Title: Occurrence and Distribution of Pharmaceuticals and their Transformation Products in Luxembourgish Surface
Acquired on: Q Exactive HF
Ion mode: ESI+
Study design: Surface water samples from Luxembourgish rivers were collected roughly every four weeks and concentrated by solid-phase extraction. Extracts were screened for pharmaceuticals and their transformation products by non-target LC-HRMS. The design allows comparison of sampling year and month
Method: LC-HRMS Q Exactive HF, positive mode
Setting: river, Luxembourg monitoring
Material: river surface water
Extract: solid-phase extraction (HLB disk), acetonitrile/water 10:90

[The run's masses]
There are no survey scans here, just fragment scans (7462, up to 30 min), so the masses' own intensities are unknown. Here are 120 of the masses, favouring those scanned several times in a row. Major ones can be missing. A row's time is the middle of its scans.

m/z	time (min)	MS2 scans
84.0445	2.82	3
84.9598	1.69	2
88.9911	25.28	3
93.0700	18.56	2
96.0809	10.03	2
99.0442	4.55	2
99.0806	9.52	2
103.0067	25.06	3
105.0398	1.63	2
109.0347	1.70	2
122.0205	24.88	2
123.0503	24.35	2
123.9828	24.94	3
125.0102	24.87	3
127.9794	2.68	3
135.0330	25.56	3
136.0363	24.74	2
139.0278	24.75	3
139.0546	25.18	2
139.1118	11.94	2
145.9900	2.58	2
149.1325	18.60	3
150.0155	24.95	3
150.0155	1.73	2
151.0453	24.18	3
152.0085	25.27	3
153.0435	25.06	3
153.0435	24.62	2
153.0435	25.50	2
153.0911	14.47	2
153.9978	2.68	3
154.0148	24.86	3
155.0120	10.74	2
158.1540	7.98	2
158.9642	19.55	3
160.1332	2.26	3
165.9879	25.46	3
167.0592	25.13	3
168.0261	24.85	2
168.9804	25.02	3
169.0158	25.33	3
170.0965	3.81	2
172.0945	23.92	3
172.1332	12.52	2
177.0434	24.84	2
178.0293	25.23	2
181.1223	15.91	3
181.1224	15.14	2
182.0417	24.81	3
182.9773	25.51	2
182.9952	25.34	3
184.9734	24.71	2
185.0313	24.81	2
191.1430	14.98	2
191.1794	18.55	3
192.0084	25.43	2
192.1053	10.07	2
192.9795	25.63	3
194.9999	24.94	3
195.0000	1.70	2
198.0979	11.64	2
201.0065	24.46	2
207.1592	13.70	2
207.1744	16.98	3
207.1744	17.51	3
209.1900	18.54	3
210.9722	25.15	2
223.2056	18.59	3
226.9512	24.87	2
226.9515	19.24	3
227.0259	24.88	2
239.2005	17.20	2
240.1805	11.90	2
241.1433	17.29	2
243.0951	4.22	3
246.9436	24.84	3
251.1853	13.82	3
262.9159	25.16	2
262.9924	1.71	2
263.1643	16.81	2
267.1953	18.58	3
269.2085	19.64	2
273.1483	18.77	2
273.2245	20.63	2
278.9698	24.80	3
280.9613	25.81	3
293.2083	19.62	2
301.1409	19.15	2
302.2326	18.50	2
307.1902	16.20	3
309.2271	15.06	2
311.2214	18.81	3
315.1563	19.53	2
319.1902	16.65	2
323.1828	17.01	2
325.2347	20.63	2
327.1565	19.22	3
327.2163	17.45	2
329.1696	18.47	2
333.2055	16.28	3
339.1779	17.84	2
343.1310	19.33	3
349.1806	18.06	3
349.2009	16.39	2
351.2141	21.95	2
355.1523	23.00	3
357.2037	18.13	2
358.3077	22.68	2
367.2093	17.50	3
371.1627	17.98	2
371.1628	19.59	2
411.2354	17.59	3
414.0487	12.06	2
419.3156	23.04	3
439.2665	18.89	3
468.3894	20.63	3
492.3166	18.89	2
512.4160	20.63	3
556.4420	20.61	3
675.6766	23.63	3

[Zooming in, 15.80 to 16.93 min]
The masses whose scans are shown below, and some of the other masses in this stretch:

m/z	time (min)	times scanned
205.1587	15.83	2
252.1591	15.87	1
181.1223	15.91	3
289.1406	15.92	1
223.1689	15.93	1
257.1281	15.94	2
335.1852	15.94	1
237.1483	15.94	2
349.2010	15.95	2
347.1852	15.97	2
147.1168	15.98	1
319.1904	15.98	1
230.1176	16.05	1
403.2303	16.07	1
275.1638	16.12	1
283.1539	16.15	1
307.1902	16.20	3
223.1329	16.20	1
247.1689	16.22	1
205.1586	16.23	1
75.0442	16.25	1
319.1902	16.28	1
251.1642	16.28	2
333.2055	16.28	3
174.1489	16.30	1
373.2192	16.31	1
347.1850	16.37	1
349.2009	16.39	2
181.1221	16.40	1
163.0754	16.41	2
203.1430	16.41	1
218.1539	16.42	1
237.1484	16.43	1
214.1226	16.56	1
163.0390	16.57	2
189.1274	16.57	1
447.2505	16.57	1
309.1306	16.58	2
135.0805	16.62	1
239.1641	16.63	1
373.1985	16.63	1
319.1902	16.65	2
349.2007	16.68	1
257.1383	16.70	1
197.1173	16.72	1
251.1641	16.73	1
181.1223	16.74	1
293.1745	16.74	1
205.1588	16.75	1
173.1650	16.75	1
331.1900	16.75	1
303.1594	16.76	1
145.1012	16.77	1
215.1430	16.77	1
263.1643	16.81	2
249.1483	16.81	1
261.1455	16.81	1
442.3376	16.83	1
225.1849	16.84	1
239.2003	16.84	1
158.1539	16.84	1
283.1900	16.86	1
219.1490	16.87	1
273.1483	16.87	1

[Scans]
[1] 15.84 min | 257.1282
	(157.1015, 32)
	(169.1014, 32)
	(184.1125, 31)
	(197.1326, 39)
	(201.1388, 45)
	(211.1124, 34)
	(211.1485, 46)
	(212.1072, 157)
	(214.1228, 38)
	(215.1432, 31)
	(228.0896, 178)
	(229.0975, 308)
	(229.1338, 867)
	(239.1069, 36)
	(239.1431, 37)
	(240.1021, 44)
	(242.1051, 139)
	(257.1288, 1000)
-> The ion is C15H17N2O2+.
Annotated peaks: m/z 201.1388 C13H17N2+ (loss of C2O2); m/z 212.1072 C14H14NO+ (loss of CH3NO); m/z 214.1228 C14H16NO+ (loss of HNCO); m/z 228.0896 C13H12N2O2+•; m/z 229.0975 C13H13N2O2+ (loss of C2H4); m/z 229.1338 C14H17N2O+ (loss of CO); m/z 240.1021 C15H14NO2+ (loss of NH3); m/z 242.1051 C14H14N2O2+•; m/z 257.1288 C15H17N2O2+ precursor

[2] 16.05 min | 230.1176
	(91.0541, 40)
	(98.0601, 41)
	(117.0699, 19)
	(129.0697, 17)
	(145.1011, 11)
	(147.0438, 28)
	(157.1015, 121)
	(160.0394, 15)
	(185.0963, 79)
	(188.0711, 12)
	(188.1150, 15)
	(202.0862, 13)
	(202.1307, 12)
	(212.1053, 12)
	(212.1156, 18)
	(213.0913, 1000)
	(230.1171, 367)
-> The ion is C14H16NO2+.
Annotated peaks: m/z 98.0601 C5H8NO+; m/z 157.1015 C12H13+ (loss of C2H3NO2); m/z 185.0963 C13H13O+ (loss of CH3NO); m/z 213.0913 C14H13O2+ (loss of NH3); m/z 230.1171 C14H16NO2+ precursor

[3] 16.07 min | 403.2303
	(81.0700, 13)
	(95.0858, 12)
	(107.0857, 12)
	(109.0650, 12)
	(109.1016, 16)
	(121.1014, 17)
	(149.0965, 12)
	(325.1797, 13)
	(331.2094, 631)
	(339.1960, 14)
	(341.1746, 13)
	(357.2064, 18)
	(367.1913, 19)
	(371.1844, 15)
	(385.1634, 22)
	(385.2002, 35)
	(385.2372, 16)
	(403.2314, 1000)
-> C18H36NaO8+; most likely C18H36O8 as [M+Na]+. No structure assigned. Likely class: Carboxylic acids and derivatives.
Ranked candidates for C18H36O8 [M+Na]+: CCC(C)COCCOCCOCCOCCOCCOCCC(=O)O 27%; CCCCCOCCOCCOCCOCCOCCOCCC(=O)O 22%; CC(O)COC(C)COC(C)COC(C)COC(C)COCCC(=O)O 5%; none of these 46%
Annotated peaks: m/z 331.2094 C15H32NaO6+ (loss of C3H4O2); m/z 403.2314 C18H36NaO8+ precursor

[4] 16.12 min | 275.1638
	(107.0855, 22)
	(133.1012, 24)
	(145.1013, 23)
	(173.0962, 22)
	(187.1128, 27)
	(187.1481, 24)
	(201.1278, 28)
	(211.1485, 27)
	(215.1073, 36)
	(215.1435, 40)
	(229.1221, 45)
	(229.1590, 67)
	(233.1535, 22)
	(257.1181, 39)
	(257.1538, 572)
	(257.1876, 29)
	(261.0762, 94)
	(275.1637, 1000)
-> The ion is C17H23O3+.
Annotated peaks: m/z 133.1012 C10H13+; m/z 145.1013 C11H13+; m/z 187.1128 C13H15O+ (loss of C4H8O2); m/z 187.1481 C14H19+ (loss of C3H4O3); m/z 201.1278 C14H17O+ (loss of C3H6O2); m/z 211.1485 C16H19+ (loss of CH2O2 + H2O); m/z 215.1073 C14H15O2+ (loss of C3H8O); m/z 215.1435 C15H19O+ (loss of C2H4O2); m/z 229.1221 C15H17O2+ (loss of C2H6O); m/z 229.1590 C16H21O+ (loss of CH2O2); m/z 257.1538 C17H21O2+ (loss of H2O); m/z 275.1637 C17H23O3+ precursor

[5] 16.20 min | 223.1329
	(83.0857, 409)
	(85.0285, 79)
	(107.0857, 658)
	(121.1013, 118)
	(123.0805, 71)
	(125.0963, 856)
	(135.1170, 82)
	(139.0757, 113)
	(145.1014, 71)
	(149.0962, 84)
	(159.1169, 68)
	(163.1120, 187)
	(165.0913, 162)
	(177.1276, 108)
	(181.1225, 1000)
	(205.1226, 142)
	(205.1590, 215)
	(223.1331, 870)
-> The ion is C13H19O3+.
Annotated peaks: m/z 83.0857 C6H11+; m/z 85.0285 C4H5O2+; m/z 107.0857 C8H11+; m/z 121.1013 C9H13+; m/z 123.0805 C8H11O+; m/z 125.0963 C8H13O+ (loss of C5H6O2); m/z 135.1170 C10H15+ (loss of C3H4O3); m/z 139.0757 C8H11O2+ (loss of C5H8O); m/z 145.1014 C11H13+ (loss of C2H6O3); m/z 149.0962 C10H13O+ (loss of C3H6O2); m/z 159.1169 C12H15+ (loss of CH2O2 + H2O); m/z 163.1120 C11H15O+ (loss of C2H4O2); m/z 165.0913 C10H13O2+ (loss of C3H6O); m/z 177.1276 C12H17O+ (loss of CH2O2); m/z 181.1225 C11H17O2+ (loss of C2H2O); m/z 205.1226 C13H17O2+ (loss of H2O); m/z 223.1331 C13H19O3+ precursor

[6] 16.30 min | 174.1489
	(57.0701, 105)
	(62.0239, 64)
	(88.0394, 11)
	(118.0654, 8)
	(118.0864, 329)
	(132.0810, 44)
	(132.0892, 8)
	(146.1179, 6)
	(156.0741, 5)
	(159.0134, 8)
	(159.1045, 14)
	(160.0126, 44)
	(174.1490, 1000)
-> C9H20NO2+; most likely C9H19NO2 as [M+H]+. No structure assigned.
Annotated peaks: m/z 57.0701 C4H9+; m/z 62.0239 CH4NO2+; m/z 118.0864 C5H12NO2+ (loss of C4H8); m/z 174.1490 C9H20NO2+ precursor

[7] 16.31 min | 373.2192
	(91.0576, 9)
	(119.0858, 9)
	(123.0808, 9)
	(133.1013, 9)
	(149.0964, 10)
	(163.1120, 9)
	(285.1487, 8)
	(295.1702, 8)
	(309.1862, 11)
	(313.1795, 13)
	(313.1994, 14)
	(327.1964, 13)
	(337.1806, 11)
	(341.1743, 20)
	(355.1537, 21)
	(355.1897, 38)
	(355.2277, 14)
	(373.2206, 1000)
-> Ion formula probably C17H34NaO7+. Another ion of the same compound would help confirm this.

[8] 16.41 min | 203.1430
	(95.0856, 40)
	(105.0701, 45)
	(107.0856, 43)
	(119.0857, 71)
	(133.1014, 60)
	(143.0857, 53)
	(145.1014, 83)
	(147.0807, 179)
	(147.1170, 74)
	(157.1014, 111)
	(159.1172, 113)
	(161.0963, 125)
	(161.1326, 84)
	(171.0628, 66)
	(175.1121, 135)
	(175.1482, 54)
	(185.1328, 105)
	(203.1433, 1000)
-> The ion is C14H19O+.
Annotated peaks: m/z 95.0856 C7H11+; m/z 105.0701 C8H9+ (loss of C6H10O); m/z 107.0856 C8H11+ (loss of C6H8O); m/z 119.0857 C9H11+ (loss of C5H8O); m/z 133.1014 C10H13+ (loss of C4H6O); m/z 143.0857 C11H11+ (loss of C3H8O); m/z 145.1014 C11H13+ (loss of C3H6O); m/z 147.0807 C10H11O+ (loss of C4H8); m/z 147.1170 C11H15+ (loss of C3H4O); m/z 157.1014 C12H13+ (loss of C2H6O); m/z 159.1172 C12H15+ (loss of C2H4O); m/z 161.0963 C11H13O+ (loss of C3H6); m/z 161.1326 C12H17+ (loss of C2H2O); m/z 175.1121 C12H15O+ (loss of C2H4); m/z 175.1482 C13H19+ (loss of CO); m/z 185.1328 C14H17+ (loss of H2O); m/z 203.1433 C14H19O+ precursor

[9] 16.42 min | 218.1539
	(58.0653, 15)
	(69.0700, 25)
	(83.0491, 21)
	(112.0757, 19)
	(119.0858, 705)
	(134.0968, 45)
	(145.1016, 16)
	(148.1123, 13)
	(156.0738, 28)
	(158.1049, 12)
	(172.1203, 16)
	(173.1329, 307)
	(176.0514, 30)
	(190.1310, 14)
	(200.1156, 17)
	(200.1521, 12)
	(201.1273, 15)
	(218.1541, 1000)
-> The ion is C14H20NO+. Likely class: Benzene and substituted derivatives.
Annotated peaks: m/z 119.0858 C9H11+ (loss of C5H9NO); m/z 134.0968 C9H12N+ (loss of C5H8O); m/z 173.1329 C13H17+ (loss of CH3NO); m/z 218.1541 C14H20NO+ precursor

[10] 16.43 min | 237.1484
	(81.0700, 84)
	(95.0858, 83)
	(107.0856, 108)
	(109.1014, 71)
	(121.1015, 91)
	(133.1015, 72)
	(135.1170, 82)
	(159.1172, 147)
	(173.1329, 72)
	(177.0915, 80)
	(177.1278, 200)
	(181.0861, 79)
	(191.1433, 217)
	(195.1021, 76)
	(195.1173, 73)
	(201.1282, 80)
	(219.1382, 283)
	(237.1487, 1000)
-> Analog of parthenolide (C=C1C(=O)OC2C1CCC(C)=CCCC1(C)OC21); mass difference -12.0000, -C. 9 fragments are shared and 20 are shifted. Ion C14H21O3+, neutral C14H20O3. The link is tentative.
Annotated peaks: m/z 81.0700 C6H9+; m/z 95.0858 C7H11+; m/z 107.0856 C8H11+; m/z 109.1014 C8H13+; m/z 121.1015 C9H13+; m/z 133.1015 C10H13+; m/z 135.1170 C10H15+; m/z 159.1172 C12H15+ (loss of C2H6O3); m/z 173.1329 C13H17+ (loss of CH2O2 + H2O); m/z 177.0915 C11H13O2+ (loss of C3H8O); m/z 177.1278 C12H17O+ (loss of C2H4O2); m/z 191.1433 C13H19O+ (loss of CH2O2); m/z 201.1282 C14H17O+ (loss of 2 H2O); m/z 219.1382 C14H19O2+ (loss of H2O); m/z 237.1487 C14H21O3+ precursor

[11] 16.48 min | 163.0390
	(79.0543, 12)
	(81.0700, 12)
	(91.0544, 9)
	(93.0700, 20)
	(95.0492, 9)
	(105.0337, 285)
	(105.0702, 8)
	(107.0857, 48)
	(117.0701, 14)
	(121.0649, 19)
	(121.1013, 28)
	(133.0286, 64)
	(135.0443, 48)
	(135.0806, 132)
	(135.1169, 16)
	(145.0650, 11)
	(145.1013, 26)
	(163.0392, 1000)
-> The ion is C9H7O3+.
Annotated peaks: m/z 79.0543 C6H7+ (loss of C3O3); m/z 105.0337 C7H5O+ (loss of C2H2O2); m/z 133.0286 C8H5O2+ (loss of CH2O); m/z 135.0443 C8H7O2+ (loss of CO); m/z 163.0392 C9H7O3+ precursor

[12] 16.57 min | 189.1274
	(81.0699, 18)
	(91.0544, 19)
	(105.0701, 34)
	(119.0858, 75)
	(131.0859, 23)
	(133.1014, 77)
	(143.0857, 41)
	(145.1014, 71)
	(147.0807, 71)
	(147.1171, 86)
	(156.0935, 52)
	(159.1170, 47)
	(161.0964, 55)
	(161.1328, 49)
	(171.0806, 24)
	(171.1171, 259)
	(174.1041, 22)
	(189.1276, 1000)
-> The ion is C13H17O+.
Annotated peaks: m/z 81.0699 C6H9+; m/z 91.0544 C7H7+ (loss of C6H10O); m/z 105.0701 C8H9+ (loss of C5H8O); m/z 119.0858 C9H11+ (loss of C4H6O); m/z 131.0859 C10H11+ (loss of C3H6O); m/z 133.1014 C10H13+ (loss of C3H4O); m/z 143.0857 C11H11+ (loss of C2H6O); m/z 145.1014 C11H13+ (loss of C2H4O); m/z 147.0807 C10H11O+ (loss of C3H6); m/z 147.1171 C11H15+ (loss of C2H2O); m/z 156.0935 C12H12+•; m/z 159.1170 C12H15+ (loss of CH2O); m/z 161.0964 C11H13O+ (loss of C2H4); m/z 161.1328 C12H17+ (loss of CO); m/z 171.1171 C13H15+ (loss of H2O); m/z 189.1276 C13H17O+ precursor

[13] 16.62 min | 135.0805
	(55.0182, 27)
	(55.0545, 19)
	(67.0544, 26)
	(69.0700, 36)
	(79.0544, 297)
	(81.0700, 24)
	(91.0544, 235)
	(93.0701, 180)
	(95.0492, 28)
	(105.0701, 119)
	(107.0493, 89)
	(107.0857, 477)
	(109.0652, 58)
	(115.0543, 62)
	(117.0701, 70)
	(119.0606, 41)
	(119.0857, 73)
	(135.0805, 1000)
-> The ion is C9H11O+.
Annotated peaks: m/z 55.0182 C3H3O+ (loss of C6H8); m/z 67.0544 C5H7+ (loss of C4H4O); m/z 69.0700 C5H9+ (loss of C4H2O); m/z 79.0544 C6H7+ (loss of C3H4O); m/z 81.0700 C6H9+ (loss of C3H2O); m/z 91.0544 C7H7+ (loss of C2H4O); m/z 93.0701 C7H9+ (loss of C2H2O); m/z 95.0492 C6H7O+ (loss of C3H4); m/z 105.0701 C8H9+ (loss of CH2O); m/z 107.0493 C7H7O+ (loss of C2H4); m/z 107.0857 C8H11+ (loss of CO); m/z 109.0652 C7H9O+ (loss of C2H2); m/z 117.0701 C9H9+ (loss of H2O); m/z 135.0805 C9H11O+ precursor

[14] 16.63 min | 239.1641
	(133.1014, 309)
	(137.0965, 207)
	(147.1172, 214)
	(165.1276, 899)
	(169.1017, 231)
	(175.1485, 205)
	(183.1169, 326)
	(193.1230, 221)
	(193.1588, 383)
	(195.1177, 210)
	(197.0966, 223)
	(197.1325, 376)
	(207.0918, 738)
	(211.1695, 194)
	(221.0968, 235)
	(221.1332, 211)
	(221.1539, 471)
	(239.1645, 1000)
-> The ion is C14H23O3+.
Annotated peaks: m/z 133.1014 C10H13+; m/z 137.0965 C9H13O+; m/z 147.1172 C11H15+ (loss of C3H8O3); m/z 165.1276 C11H17O+ (loss of C3H6O2); m/z 169.1017 C13H13+; m/z 175.1485 C13H19+ (loss of CH2O2 + H2O); m/z 193.1230 C12H17O2+ (loss of C2H6O); m/z 193.1588 C13H21O+ (loss of CH2O2); m/z 211.1695 C13H23O2+ (loss of CO); m/z 221.1539 C14H21O2+ (loss of H2O); m/z 239.1645 C14H23O3+ precursor

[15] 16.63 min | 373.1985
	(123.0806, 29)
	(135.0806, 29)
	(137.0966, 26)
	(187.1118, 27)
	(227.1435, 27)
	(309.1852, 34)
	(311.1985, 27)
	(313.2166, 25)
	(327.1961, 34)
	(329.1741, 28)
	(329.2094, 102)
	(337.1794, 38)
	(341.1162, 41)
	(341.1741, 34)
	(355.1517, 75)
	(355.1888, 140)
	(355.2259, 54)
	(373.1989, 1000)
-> The ion is C20H30NaO5+.
Annotated peaks: m/z 123.0806 C8H11O+; m/z 135.0806 C9H11O+; m/z 137.0966 C9H13O+; m/z 187.1118 C13H15O+; m/z 227.1435 C16H19O+; m/z 311.1985 C19H28NaO2+ (loss of CH2O3); m/z 329.2094 C19H30NaO3+ (loss of CO2); m/z 341.1741 C19H26NaO4+ (loss of CH4O); m/z 355.1888 C20H28NaO4+ (loss of H2O); m/z 373.1989 C20H30NaO5+ precursor

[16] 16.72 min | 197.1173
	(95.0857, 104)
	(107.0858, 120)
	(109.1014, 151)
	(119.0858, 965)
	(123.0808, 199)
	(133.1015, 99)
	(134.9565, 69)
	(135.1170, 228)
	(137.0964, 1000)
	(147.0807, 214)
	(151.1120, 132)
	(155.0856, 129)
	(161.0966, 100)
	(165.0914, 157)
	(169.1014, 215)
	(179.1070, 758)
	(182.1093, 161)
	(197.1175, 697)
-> The ion is C11H17O3+.
Annotated peaks: m/z 95.0857 C7H11+; m/z 107.0858 C8H11+ (loss of C3H6O3); m/z 109.1014 C8H13+ (loss of C3H4O3); m/z 119.0858 C9H11+ (loss of C2H6O3); m/z 123.0808 C8H11O+ (loss of C3H6O2); m/z 133.1015 C10H13+ (loss of CH2O2 + H2O); m/z 135.1170 C10H15+ (loss of CH2O3); m/z 137.0964 C9H13O+ (loss of C2H4O2); m/z 147.0807 C10H11O+; m/z 151.1120 C10H15O+ (loss of CH2O2); m/z 161.0966 C11H13O+ (loss of 2 H2O); m/z 165.0914 C10H13O2+ (loss of CH4O); m/z 179.1070 C11H15O2+ (loss of H2O); m/z 197.1175 C11H17O3+ precursor

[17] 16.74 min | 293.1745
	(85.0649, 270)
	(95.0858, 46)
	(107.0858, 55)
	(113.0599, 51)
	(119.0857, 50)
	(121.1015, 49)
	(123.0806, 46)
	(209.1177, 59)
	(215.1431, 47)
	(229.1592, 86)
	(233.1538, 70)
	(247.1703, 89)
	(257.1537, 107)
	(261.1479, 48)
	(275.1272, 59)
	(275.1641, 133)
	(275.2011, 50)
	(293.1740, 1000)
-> The ion is C17H25O4+.
Annotated peaks: m/z 85.0649 C5H9O+; m/z 95.0858 C7H11+; m/z 107.0858 C8H11+; m/z 113.0599 C6H9O2+; m/z 119.0857 C9H11+; m/z 121.1015 C9H13+; m/z 123.0806 C8H11O+; m/z 209.1177 C12H17O3+ (loss of C5H8O); m/z 215.1431 C15H19O+ (loss of C2H6O3); m/z 229.1592 C16H21O+ (loss of CH2O2 + H2O); m/z 233.1538 C15H21O2+ (loss of C2H4O2); m/z 247.1703 C16H23O2+ (loss of CH2O2); m/z 257.1537 C17H21O2+ (loss of 2 H2O); m/z 261.1479 C16H21O3+ (loss of CH4O); m/z 275.1641 C17H23O3+ (loss of H2O); m/z 293.1740 C17H25O4+ precursor

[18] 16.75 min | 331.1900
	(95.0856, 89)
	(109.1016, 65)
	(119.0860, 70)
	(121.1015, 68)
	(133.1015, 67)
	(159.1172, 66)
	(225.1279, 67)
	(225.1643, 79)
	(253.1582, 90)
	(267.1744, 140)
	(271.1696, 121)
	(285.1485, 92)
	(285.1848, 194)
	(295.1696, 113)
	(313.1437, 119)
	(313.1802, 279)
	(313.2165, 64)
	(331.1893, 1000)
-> The ion is C20H27O4+.
Annotated peaks: m/z 95.0856 C7H11+; m/z 109.1016 C8H13+; m/z 119.0860 C9H11+; m/z 121.1015 C9H13+; m/z 133.1015 C10H13+; m/z 159.1172 C12H15+; m/z 225.1279 C16H17O+; m/z 225.1643 C17H21+; m/z 253.1582 C18H21O+ (loss of C2H6O3); m/z 267.1744 C19H23O+ (loss of CH2O2 + H2O); m/z 271.1696 C18H23O2+ (loss of C2H4O2); m/z 285.1485 C18H21O3+ (loss of C2H6O); m/z 285.1848 C19H25O2+ (loss of CH2O2); m/z 295.1696 C20H23O2+ (loss of 2 H2O); m/z 313.1802 C20H25O3+ (loss of H2O); m/z 331.1893 C20H27O4+ precursor

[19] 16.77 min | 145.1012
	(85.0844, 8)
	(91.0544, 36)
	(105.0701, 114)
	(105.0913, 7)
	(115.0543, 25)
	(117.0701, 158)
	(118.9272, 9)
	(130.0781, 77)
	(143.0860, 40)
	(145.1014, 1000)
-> The ion is C11H13+.
Annotated peaks: m/z 91.0544 C7H7+ (loss of C4H6); m/z 105.0701 C8H9+ (loss of C3H4); m/z 115.0543 C9H7+ (loss of C2H6); m/z 117.0701 C9H9+ (loss of C2H4); m/z 130.0781 C10H10+•; m/z 145.1014 C11H13+ precursor

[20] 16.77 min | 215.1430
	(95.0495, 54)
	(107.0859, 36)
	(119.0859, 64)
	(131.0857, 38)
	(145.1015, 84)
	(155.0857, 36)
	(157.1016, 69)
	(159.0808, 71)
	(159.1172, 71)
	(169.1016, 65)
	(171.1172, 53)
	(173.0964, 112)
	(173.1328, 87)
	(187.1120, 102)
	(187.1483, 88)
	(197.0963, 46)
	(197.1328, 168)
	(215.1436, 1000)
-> The ion is C15H19O+.
Annotated peaks: m/z 95.0495 C6H7O+; m/z 107.0859 C8H11+; m/z 119.0859 C9H11+ (loss of C6H8O); m/z 131.0857 C10H11+ (loss of C5H8O); m/z 145.1015 C11H13+ (loss of C4H6O); m/z 155.0857 C12H11+ (loss of C3H8O); m/z 157.1016 C12H13+ (loss of C3H6O); m/z 159.0808 C11H11O+ (loss of C4H8); m/z 159.1172 C12H15+ (loss of C3H4O); m/z 169.1016 C13H13+ (loss of C2H6O); m/z 171.1172 C13H15+ (loss of C2H4O); m/z 173.0964 C12H13O+ (loss of C3H6); m/z 173.1328 C13H17+ (loss of C2H2O); m/z 187.1120 C13H15O+ (loss of C2H4); m/z 187.1483 C14H19+ (loss of CO); m/z 197.1328 C15H17+ (loss of H2O); m/z 215.1436 C15H19O+ precursor

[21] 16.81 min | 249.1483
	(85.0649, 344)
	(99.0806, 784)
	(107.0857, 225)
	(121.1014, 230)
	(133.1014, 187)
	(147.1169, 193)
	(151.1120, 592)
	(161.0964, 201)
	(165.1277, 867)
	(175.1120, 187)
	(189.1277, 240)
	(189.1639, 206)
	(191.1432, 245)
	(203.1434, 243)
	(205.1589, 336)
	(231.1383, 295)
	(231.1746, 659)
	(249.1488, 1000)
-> C15H21O3+; most likely C15H20O3 as [M+H]+. No structure assigned.
Annotated peaks: m/z 85.0649 C5H9O+; m/z 99.0806 C6H11O+; m/z 107.0857 C8H11+; m/z 121.1014 C9H13+; m/z 133.1014 C10H13+; m/z 147.1169 C11H15+; m/z 151.1120 C10H15O+ (loss of C5H6O2); m/z 161.0964 C11H13O+ (loss of C4H8O2); m/z 165.1277 C11H17O+ (loss of C4H4O2); m/z 175.1120 C12H15O+ (loss of C3H6O2); m/z 189.1277 C13H17O+ (loss of C2H4O2); m/z 191.1432 C13H19O+ (loss of C2H2O2); m/z 203.1434 C14H19O+ (loss of CH2O2); m/z 205.1589 C14H21O+ (loss of CO2); m/z 231.1383 C15H19O2+ (loss of H2O); m/z 249.1488 C15H21O3+ precursor

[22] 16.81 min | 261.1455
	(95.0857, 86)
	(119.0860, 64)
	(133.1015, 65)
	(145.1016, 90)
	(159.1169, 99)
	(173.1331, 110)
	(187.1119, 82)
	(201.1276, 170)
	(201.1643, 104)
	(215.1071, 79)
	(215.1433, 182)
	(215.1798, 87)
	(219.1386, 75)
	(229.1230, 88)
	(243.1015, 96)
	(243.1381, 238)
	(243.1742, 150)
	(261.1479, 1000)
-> Fragments with one fitting formula: 133.1015 C10H13+, 119.0860 C9H11+, 95.0857 C7H11+.

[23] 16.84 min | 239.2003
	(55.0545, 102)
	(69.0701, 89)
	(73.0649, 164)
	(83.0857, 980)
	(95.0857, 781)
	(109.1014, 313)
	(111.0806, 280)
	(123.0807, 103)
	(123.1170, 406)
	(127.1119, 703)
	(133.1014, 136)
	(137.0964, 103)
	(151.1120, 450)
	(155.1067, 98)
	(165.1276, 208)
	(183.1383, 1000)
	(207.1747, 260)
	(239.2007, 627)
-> Ion formula probably C15H27O2+.
Annotated peaks: m/z 55.0545 C4H7+; m/z 69.0701 C5H9+; m/z 73.0649 C4H9O+; m/z 83.0857 C6H11+; m/z 95.0857 C7H11+; m/z 109.1014 C8H13+; m/z 111.0806 C7H11O+; m/z 123.0807 C8H11O+; m/z 123.1170 C9H15+; m/z 127.1119 C8H15O+; m/z 137.0964 C9H13O+; m/z 151.1120 C10H15O+ (loss of C5H12O); m/z 155.1067 C9H15O2+ (loss of C6H12); m/z 165.1276 C11H17O+ (loss of C4H10O); m/z 183.1383 C11H19O2+ (loss of C4H8); m/z 207.1747 C14H23O+ (loss of CH4O); m/z 239.2007 C15H27O2+ precursor

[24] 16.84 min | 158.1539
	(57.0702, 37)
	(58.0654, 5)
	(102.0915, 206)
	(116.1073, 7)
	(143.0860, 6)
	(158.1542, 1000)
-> C9H20NO+; most likely C9H19NO as [M+H]+. No structure assigned.
Annotated peaks: m/z 57.0702 C4H9+; m/z 102.0915 C5H12NO+ (loss of C4H8); m/z 158.1542 C9H20NO+ precursor

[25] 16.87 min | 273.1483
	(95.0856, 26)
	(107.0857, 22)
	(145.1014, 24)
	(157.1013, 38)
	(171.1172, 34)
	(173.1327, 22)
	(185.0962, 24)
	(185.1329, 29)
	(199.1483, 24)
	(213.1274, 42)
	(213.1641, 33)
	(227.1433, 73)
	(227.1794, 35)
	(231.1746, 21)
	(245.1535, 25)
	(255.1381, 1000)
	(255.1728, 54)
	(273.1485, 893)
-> The ion is C17H21O3+.
Annotated peaks: m/z 213.1274 C15H17O+ (loss of C2H4O2); m/z 227.1433 C16H19O+ (loss of CH2O2); m/z 255.1381 C17H19O2+ (loss of H2O); m/z 273.1485 C17H21O3+ precursor

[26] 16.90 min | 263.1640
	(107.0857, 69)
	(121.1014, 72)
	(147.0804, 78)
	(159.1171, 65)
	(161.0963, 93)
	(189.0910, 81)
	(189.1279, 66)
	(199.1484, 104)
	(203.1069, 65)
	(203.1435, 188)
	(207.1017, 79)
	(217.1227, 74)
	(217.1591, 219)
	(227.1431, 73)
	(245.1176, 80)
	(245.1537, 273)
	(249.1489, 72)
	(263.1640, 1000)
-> The ion is C16H23O3+.
Annotated peaks: m/z 107.0857 C8H11+; m/z 121.1014 C9H13+; m/z 147.0804 C10H11O+; m/z 159.1171 C12H15+; m/z 161.0963 C11H13O+; m/z 189.0910 C12H13O2+ (loss of C4H10O); m/z 189.1279 C13H17O+ (loss of C3H6O2); m/z 199.1484 C15H19+ (loss of CH2O2 + H2O); m/z 203.1069 C13H15O2+ (loss of C3H8O); m/z 203.1435 C14H19O+ (loss of C2H4O2); m/z 207.1017 C12H15O3+ (loss of C4H8); m/z 217.1227 C14H17O2+ (loss of C2H6O); m/z 217.1591 C15H21O+ (loss of CH2O2); m/z 227.1431 C16H19O+ (loss of 2 H2O); m/z 245.1537 C16H21O2+ (loss of H2O); m/z 249.1489 C15H21O3+ (loss of CH2); m/z 263.1640 C16H23O3+ precursor

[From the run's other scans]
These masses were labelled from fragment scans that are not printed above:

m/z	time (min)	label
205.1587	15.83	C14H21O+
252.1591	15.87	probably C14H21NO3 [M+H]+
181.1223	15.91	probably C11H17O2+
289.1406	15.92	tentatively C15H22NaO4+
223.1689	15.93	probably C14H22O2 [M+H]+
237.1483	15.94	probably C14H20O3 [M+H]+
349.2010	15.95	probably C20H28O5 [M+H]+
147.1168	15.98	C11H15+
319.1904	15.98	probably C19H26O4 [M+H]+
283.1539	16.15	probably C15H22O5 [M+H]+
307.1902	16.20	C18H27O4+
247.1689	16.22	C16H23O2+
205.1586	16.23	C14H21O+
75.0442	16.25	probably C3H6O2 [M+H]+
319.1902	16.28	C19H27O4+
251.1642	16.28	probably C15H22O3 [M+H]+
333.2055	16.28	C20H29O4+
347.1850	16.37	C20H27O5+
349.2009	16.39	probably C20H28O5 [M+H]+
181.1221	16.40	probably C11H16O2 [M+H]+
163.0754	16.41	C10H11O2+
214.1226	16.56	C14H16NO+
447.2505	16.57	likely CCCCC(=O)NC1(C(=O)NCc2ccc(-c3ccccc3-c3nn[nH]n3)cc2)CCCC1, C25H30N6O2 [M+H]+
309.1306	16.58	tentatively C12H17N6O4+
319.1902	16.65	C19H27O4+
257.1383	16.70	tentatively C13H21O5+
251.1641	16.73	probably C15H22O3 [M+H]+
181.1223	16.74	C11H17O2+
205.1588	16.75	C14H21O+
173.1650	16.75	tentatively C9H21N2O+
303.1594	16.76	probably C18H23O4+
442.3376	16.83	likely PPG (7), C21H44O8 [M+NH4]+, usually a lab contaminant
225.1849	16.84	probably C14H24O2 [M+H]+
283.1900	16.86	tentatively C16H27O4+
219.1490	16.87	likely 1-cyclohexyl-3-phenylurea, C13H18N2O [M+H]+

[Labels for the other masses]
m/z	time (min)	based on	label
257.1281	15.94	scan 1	C15H17N2O2+
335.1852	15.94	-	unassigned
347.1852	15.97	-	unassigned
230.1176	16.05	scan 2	C14H16NO2+
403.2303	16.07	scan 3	probably C18H36O8 [M+Na]+
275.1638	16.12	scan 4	C17H23O3+
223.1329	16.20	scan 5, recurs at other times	C13H19O3+ (perhaps background, or a peak's tail)
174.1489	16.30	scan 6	probably C9H19NO2 [M+H]+
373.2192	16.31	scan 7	tentatively C17H34NaO7+
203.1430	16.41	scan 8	C14H19O+
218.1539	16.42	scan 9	C14H20NO+
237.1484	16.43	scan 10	C14H21O3+
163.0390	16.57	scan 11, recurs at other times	C9H7O3+ (perhaps background, or a peak's tail)
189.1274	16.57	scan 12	C13H17O+
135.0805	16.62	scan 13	C9H11O+
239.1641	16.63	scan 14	C14H23O3+
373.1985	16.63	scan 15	C20H30NaO5+
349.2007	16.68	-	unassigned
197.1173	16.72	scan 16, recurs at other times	C11H17O3+ (perhaps background, or a peak's tail)
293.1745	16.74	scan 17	C17H25O4+
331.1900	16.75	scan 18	C20H27O4+
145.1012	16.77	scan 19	C11H13+
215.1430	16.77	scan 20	C15H19O+
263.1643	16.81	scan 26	C16H23O3+
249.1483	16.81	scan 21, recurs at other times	probably C15H20O3 [M+H]+ (perhaps background, or a peak's tail)
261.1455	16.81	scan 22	unassigned
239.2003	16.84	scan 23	tentatively C15H27O2+
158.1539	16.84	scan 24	probably C9H19NO [M+H]+
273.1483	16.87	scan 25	C17H21O3+